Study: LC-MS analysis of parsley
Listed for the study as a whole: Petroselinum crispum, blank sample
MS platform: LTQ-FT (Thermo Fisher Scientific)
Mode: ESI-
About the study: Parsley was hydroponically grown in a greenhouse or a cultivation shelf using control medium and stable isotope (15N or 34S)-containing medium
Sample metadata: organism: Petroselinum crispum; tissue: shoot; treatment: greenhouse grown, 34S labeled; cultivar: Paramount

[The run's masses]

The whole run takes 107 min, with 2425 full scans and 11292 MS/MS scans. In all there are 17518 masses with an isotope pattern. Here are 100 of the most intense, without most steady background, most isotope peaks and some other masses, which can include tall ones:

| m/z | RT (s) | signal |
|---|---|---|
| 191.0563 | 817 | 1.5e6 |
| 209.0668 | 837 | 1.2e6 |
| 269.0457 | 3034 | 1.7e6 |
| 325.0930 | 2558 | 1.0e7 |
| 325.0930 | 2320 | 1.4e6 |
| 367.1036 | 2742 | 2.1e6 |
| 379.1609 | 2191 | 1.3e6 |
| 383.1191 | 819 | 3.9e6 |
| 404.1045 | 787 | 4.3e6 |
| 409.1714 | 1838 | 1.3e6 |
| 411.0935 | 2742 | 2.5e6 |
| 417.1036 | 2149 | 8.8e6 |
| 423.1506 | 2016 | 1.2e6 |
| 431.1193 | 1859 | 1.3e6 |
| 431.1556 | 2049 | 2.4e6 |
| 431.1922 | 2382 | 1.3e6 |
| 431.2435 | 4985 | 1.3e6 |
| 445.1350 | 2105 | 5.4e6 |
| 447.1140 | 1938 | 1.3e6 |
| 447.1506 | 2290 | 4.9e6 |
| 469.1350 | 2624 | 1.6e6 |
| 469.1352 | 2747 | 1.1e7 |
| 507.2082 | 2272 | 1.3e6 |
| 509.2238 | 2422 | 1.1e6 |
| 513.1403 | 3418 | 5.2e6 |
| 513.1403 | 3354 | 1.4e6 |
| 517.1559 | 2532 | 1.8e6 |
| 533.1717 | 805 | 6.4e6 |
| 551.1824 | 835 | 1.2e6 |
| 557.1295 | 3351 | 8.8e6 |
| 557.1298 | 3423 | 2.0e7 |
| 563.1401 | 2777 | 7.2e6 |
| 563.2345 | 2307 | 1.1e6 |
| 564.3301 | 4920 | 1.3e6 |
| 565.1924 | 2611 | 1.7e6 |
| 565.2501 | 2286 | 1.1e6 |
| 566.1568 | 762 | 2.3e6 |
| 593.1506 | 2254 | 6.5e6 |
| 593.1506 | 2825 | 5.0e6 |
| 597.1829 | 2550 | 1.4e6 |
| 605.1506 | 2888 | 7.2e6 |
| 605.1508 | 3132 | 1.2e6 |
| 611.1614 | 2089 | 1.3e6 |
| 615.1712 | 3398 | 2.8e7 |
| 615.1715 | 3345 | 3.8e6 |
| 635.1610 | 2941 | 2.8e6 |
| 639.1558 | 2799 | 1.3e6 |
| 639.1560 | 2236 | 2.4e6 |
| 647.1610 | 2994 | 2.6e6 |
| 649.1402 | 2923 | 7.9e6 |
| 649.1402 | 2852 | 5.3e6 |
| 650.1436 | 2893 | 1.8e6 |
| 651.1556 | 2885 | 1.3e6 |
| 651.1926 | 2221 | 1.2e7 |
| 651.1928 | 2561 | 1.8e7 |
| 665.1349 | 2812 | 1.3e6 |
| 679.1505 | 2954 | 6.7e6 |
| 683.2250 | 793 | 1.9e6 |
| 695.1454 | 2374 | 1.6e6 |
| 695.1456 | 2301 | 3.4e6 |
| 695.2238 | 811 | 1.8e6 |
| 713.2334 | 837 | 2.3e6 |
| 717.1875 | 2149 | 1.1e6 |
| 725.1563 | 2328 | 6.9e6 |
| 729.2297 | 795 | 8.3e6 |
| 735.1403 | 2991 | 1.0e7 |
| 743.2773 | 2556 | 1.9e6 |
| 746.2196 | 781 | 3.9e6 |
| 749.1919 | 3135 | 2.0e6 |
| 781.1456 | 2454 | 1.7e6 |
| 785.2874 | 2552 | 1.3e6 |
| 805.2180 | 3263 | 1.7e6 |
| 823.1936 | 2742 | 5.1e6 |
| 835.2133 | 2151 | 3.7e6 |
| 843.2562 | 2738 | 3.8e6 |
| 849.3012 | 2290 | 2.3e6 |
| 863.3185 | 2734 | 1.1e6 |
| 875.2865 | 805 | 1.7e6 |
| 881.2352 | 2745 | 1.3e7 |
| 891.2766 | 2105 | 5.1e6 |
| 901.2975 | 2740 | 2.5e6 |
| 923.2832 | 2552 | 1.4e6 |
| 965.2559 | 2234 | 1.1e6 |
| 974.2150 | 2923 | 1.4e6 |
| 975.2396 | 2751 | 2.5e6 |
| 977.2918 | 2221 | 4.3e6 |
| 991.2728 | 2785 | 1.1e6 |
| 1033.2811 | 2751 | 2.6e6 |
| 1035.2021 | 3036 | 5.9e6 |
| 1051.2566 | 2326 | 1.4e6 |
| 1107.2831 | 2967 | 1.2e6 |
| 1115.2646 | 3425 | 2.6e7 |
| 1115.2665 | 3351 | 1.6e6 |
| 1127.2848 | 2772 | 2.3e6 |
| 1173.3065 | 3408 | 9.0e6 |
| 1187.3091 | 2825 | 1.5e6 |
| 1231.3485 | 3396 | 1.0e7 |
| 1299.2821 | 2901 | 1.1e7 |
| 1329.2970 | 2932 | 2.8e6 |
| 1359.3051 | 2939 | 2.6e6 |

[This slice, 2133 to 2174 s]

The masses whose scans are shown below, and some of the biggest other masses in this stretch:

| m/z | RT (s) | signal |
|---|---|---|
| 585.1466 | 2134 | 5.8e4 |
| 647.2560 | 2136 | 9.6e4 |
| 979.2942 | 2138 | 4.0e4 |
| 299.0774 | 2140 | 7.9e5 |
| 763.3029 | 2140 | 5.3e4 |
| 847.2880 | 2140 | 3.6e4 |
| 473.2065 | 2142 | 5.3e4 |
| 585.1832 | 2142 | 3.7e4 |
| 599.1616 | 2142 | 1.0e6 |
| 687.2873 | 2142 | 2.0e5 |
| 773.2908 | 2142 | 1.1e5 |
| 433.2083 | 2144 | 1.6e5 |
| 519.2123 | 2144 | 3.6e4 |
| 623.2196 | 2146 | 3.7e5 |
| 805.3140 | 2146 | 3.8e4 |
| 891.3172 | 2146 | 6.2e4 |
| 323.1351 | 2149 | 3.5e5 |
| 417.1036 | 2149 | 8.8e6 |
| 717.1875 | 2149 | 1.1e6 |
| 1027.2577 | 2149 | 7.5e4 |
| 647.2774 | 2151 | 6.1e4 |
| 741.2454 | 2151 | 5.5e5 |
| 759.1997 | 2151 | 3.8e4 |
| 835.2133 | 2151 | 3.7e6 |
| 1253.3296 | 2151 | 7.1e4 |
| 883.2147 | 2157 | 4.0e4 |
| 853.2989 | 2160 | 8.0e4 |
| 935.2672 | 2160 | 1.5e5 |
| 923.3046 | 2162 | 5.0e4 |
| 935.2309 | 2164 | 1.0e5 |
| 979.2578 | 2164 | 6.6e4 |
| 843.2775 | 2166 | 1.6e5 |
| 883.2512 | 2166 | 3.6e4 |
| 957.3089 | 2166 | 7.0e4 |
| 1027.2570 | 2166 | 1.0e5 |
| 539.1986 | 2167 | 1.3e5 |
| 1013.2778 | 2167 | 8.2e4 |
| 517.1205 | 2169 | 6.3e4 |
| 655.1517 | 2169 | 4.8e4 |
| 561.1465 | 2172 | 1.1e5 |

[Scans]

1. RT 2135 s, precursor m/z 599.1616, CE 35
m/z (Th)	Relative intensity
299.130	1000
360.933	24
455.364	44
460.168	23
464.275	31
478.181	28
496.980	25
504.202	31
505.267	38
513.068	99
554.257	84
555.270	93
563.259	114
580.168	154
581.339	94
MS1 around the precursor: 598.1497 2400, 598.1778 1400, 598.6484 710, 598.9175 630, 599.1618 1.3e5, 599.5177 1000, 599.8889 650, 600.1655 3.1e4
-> Best ion formula, uncertain: C26H31O16-. Confidence 0.74.
Assigned peaks: m/z 299.130 C18H19O4-

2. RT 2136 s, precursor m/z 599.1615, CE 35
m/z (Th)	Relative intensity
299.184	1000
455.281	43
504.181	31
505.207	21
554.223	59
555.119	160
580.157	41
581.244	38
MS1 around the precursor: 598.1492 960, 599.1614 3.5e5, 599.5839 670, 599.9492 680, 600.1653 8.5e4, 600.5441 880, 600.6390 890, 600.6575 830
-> Best ion formula, uncertain: C26H31O16-. A better scan would help confirm this.

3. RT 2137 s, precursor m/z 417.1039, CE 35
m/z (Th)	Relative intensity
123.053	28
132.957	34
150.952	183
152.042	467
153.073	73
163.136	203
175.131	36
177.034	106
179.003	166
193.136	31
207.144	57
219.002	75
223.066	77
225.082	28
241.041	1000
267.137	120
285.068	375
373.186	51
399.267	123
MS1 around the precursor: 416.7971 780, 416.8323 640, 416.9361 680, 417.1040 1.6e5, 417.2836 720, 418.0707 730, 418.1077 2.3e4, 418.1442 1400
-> The ion is C17H21O12-. A better scan would help confirm this. Much of the strong signal is not assigned to this ion.

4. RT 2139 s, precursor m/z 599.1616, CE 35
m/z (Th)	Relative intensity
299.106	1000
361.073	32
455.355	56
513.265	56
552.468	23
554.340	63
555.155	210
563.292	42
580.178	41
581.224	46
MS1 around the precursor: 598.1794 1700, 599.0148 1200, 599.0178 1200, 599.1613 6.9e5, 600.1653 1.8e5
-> Best ion formula, uncertain: C26H31O16-. A better scan would help confirm this.

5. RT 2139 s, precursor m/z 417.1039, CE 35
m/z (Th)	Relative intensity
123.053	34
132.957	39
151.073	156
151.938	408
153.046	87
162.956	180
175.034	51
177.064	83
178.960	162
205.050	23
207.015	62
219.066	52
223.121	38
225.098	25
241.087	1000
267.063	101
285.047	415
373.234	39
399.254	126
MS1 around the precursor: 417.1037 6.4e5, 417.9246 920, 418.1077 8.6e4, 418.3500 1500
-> C17H21O12-; most likely C17H22O12 as [M-H]-. No structure assigned. A better scan would help confirm this. Confidence 0.93.
Assigned peaks: m/z 207.015 C6H7O8- | m/z 219.066 C12H11O4- loss of C5H10O8 | m/z 241.087 C15H13O3- | m/z 285.047 C8H13O11- loss of C9H8O

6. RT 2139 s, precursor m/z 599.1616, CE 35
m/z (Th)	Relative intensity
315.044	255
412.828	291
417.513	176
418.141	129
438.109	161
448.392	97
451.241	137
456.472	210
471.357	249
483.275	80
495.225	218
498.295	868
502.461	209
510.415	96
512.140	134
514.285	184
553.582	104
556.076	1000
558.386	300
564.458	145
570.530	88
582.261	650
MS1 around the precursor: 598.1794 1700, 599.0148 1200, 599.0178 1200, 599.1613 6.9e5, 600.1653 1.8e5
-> Best ion formula, uncertain: C26H31O16-. A better scan would help confirm this. Much of the strong signal is not assigned to this ion.

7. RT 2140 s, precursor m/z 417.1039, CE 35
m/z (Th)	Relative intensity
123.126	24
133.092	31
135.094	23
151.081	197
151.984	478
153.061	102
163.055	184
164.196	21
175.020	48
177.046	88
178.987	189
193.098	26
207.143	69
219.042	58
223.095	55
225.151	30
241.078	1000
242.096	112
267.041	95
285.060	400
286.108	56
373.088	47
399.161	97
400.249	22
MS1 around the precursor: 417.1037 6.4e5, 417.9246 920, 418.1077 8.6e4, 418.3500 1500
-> The ion is C17H21O12-. A better scan would help confirm this.

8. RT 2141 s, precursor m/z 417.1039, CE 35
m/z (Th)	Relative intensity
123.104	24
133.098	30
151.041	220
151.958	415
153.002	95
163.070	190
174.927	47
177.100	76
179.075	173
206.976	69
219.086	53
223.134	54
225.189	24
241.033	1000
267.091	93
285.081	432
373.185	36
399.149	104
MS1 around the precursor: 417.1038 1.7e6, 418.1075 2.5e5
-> The ion is C17H21O12-. A better scan would help confirm this.

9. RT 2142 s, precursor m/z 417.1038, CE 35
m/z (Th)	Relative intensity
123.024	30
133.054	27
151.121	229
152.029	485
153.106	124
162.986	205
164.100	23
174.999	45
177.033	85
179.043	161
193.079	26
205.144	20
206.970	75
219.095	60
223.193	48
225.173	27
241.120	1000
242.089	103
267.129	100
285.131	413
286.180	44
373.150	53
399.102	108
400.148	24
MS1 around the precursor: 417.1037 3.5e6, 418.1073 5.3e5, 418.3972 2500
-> The ion is C17H21O12-. A better scan would help confirm this. Much of the strong signal is not assigned to this ion.

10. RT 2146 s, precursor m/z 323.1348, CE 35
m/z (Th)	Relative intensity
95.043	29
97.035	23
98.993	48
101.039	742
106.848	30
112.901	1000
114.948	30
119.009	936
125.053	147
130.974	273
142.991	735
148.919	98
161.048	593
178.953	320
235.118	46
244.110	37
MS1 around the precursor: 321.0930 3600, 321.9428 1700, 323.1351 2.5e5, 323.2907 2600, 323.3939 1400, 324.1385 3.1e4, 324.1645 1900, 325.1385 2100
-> The ion is C13H23O9-. A better scan would help confirm this. Much of the strong signal is not assigned to this ion.

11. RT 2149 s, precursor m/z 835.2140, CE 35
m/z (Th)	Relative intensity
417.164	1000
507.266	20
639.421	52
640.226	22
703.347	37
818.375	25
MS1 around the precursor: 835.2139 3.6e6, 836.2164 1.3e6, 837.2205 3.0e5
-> C34H43O24-; most likely C17H22O12 as [2M-H]-. No structure assigned. Confidence 0.91. Class: Organooxygen compounds. This ion alone may not settle the call.
Assigned peaks: m/z 417.164 C33H21-

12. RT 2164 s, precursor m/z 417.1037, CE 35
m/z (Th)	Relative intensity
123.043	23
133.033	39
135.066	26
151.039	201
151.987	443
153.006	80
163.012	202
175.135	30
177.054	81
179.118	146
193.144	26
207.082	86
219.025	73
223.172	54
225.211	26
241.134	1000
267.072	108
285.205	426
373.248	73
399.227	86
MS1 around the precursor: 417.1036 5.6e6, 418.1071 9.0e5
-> Best ion formula, uncertain: C17H21O12-. A better scan would help confirm this. Much of the strong signal is not assigned to this ion.

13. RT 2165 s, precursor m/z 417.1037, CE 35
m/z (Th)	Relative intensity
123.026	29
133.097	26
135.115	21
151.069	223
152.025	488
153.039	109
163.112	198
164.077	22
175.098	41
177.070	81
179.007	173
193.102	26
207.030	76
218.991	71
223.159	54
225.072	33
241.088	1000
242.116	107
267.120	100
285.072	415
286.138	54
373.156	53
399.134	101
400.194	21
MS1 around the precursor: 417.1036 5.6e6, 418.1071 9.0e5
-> Best ion formula, uncertain: C17H21O12-. A better scan would help confirm this.

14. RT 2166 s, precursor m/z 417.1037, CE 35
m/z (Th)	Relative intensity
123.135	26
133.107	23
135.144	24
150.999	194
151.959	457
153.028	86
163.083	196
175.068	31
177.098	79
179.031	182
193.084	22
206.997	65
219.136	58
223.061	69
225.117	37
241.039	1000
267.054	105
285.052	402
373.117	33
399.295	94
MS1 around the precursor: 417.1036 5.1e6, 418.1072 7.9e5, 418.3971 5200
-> Best ion formula, uncertain: C17H21O12-. A better scan would help confirm this.

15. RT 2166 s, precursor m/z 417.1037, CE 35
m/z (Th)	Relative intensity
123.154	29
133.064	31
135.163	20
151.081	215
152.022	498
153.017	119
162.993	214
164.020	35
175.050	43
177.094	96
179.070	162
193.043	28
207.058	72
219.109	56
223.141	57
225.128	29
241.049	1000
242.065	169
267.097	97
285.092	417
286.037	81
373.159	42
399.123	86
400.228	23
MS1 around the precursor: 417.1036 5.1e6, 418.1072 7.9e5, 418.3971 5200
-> Best ion formula, uncertain: C17H21O12-. A better scan would help confirm this.

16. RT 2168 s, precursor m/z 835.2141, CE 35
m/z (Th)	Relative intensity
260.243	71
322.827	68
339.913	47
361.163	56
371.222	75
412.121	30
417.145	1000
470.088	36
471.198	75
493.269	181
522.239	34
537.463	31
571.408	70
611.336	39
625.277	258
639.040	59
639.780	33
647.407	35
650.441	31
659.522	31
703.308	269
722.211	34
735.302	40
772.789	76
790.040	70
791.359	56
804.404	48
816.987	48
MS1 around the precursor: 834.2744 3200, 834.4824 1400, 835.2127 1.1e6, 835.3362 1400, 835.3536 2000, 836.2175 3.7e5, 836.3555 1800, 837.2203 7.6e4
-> Best ion formula, uncertain: C34H43O24-. A better scan would help confirm this.

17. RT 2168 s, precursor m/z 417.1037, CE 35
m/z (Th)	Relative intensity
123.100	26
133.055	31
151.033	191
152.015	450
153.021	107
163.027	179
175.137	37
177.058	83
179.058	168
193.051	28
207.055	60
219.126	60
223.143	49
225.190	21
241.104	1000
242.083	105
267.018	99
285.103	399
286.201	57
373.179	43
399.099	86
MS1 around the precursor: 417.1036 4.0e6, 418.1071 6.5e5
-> Best ion formula, uncertain: C17H21O12-. A better scan would help confirm this. Much of the strong signal is not assigned to this ion.

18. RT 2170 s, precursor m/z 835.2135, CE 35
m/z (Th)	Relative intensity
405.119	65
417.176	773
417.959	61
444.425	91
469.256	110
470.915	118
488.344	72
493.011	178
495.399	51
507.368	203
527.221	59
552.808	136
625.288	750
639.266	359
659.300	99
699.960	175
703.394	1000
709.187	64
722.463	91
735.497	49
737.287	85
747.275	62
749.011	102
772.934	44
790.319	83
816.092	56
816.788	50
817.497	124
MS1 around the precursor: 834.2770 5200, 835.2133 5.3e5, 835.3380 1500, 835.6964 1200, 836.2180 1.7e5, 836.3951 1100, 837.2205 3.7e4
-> Best ion formula, uncertain: C34H43O24-. A better scan would help confirm this. Much of the strong signal is not assigned to this ion.

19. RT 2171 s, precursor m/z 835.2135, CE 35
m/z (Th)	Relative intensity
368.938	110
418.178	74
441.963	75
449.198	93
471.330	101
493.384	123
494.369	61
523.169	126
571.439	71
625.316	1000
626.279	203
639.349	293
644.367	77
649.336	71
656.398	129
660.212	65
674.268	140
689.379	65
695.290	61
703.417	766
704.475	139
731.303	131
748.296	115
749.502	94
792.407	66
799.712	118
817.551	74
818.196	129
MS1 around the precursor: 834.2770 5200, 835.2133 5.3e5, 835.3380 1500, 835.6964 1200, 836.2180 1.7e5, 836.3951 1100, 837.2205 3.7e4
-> Best ion formula, uncertain: C34H43O24-. A better scan would help confirm this. Much of the strong signal is not assigned to this ion.

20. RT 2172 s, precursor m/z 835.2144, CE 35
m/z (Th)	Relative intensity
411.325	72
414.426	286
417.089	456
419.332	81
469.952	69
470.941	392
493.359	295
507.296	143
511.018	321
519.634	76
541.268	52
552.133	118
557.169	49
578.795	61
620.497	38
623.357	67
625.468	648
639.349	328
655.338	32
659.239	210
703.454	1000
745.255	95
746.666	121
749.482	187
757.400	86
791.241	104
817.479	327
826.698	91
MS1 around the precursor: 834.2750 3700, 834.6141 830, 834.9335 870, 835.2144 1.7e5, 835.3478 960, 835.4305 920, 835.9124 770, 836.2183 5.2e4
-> Best ion formula, uncertain: C34H43O24-. A better scan would help confirm this. Much of the strong signal is not assigned to this ion.

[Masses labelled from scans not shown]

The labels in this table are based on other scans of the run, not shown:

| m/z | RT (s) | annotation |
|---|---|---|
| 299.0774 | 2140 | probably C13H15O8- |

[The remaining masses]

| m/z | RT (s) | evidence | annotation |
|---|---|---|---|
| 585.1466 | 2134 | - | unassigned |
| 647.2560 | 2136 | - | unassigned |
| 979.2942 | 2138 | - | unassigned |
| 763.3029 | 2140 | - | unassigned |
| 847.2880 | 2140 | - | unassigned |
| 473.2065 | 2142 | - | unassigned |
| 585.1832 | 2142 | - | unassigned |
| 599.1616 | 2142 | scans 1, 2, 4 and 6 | tentatively C26H31O16- |
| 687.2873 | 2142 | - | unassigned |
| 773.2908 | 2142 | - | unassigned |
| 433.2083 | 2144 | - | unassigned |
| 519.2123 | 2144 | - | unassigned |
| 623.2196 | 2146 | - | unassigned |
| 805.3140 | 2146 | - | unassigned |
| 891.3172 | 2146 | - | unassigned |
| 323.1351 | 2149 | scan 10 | probably C13H23O9- (the spectrum may be mixed) |
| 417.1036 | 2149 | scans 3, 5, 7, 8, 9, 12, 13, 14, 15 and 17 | probably C17H22O12 [M-H]- |
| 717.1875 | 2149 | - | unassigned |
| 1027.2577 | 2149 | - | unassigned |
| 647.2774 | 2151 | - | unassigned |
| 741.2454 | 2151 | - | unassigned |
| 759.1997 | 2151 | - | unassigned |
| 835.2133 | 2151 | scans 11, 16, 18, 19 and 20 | probably C17H22O12 [2M-H]- |
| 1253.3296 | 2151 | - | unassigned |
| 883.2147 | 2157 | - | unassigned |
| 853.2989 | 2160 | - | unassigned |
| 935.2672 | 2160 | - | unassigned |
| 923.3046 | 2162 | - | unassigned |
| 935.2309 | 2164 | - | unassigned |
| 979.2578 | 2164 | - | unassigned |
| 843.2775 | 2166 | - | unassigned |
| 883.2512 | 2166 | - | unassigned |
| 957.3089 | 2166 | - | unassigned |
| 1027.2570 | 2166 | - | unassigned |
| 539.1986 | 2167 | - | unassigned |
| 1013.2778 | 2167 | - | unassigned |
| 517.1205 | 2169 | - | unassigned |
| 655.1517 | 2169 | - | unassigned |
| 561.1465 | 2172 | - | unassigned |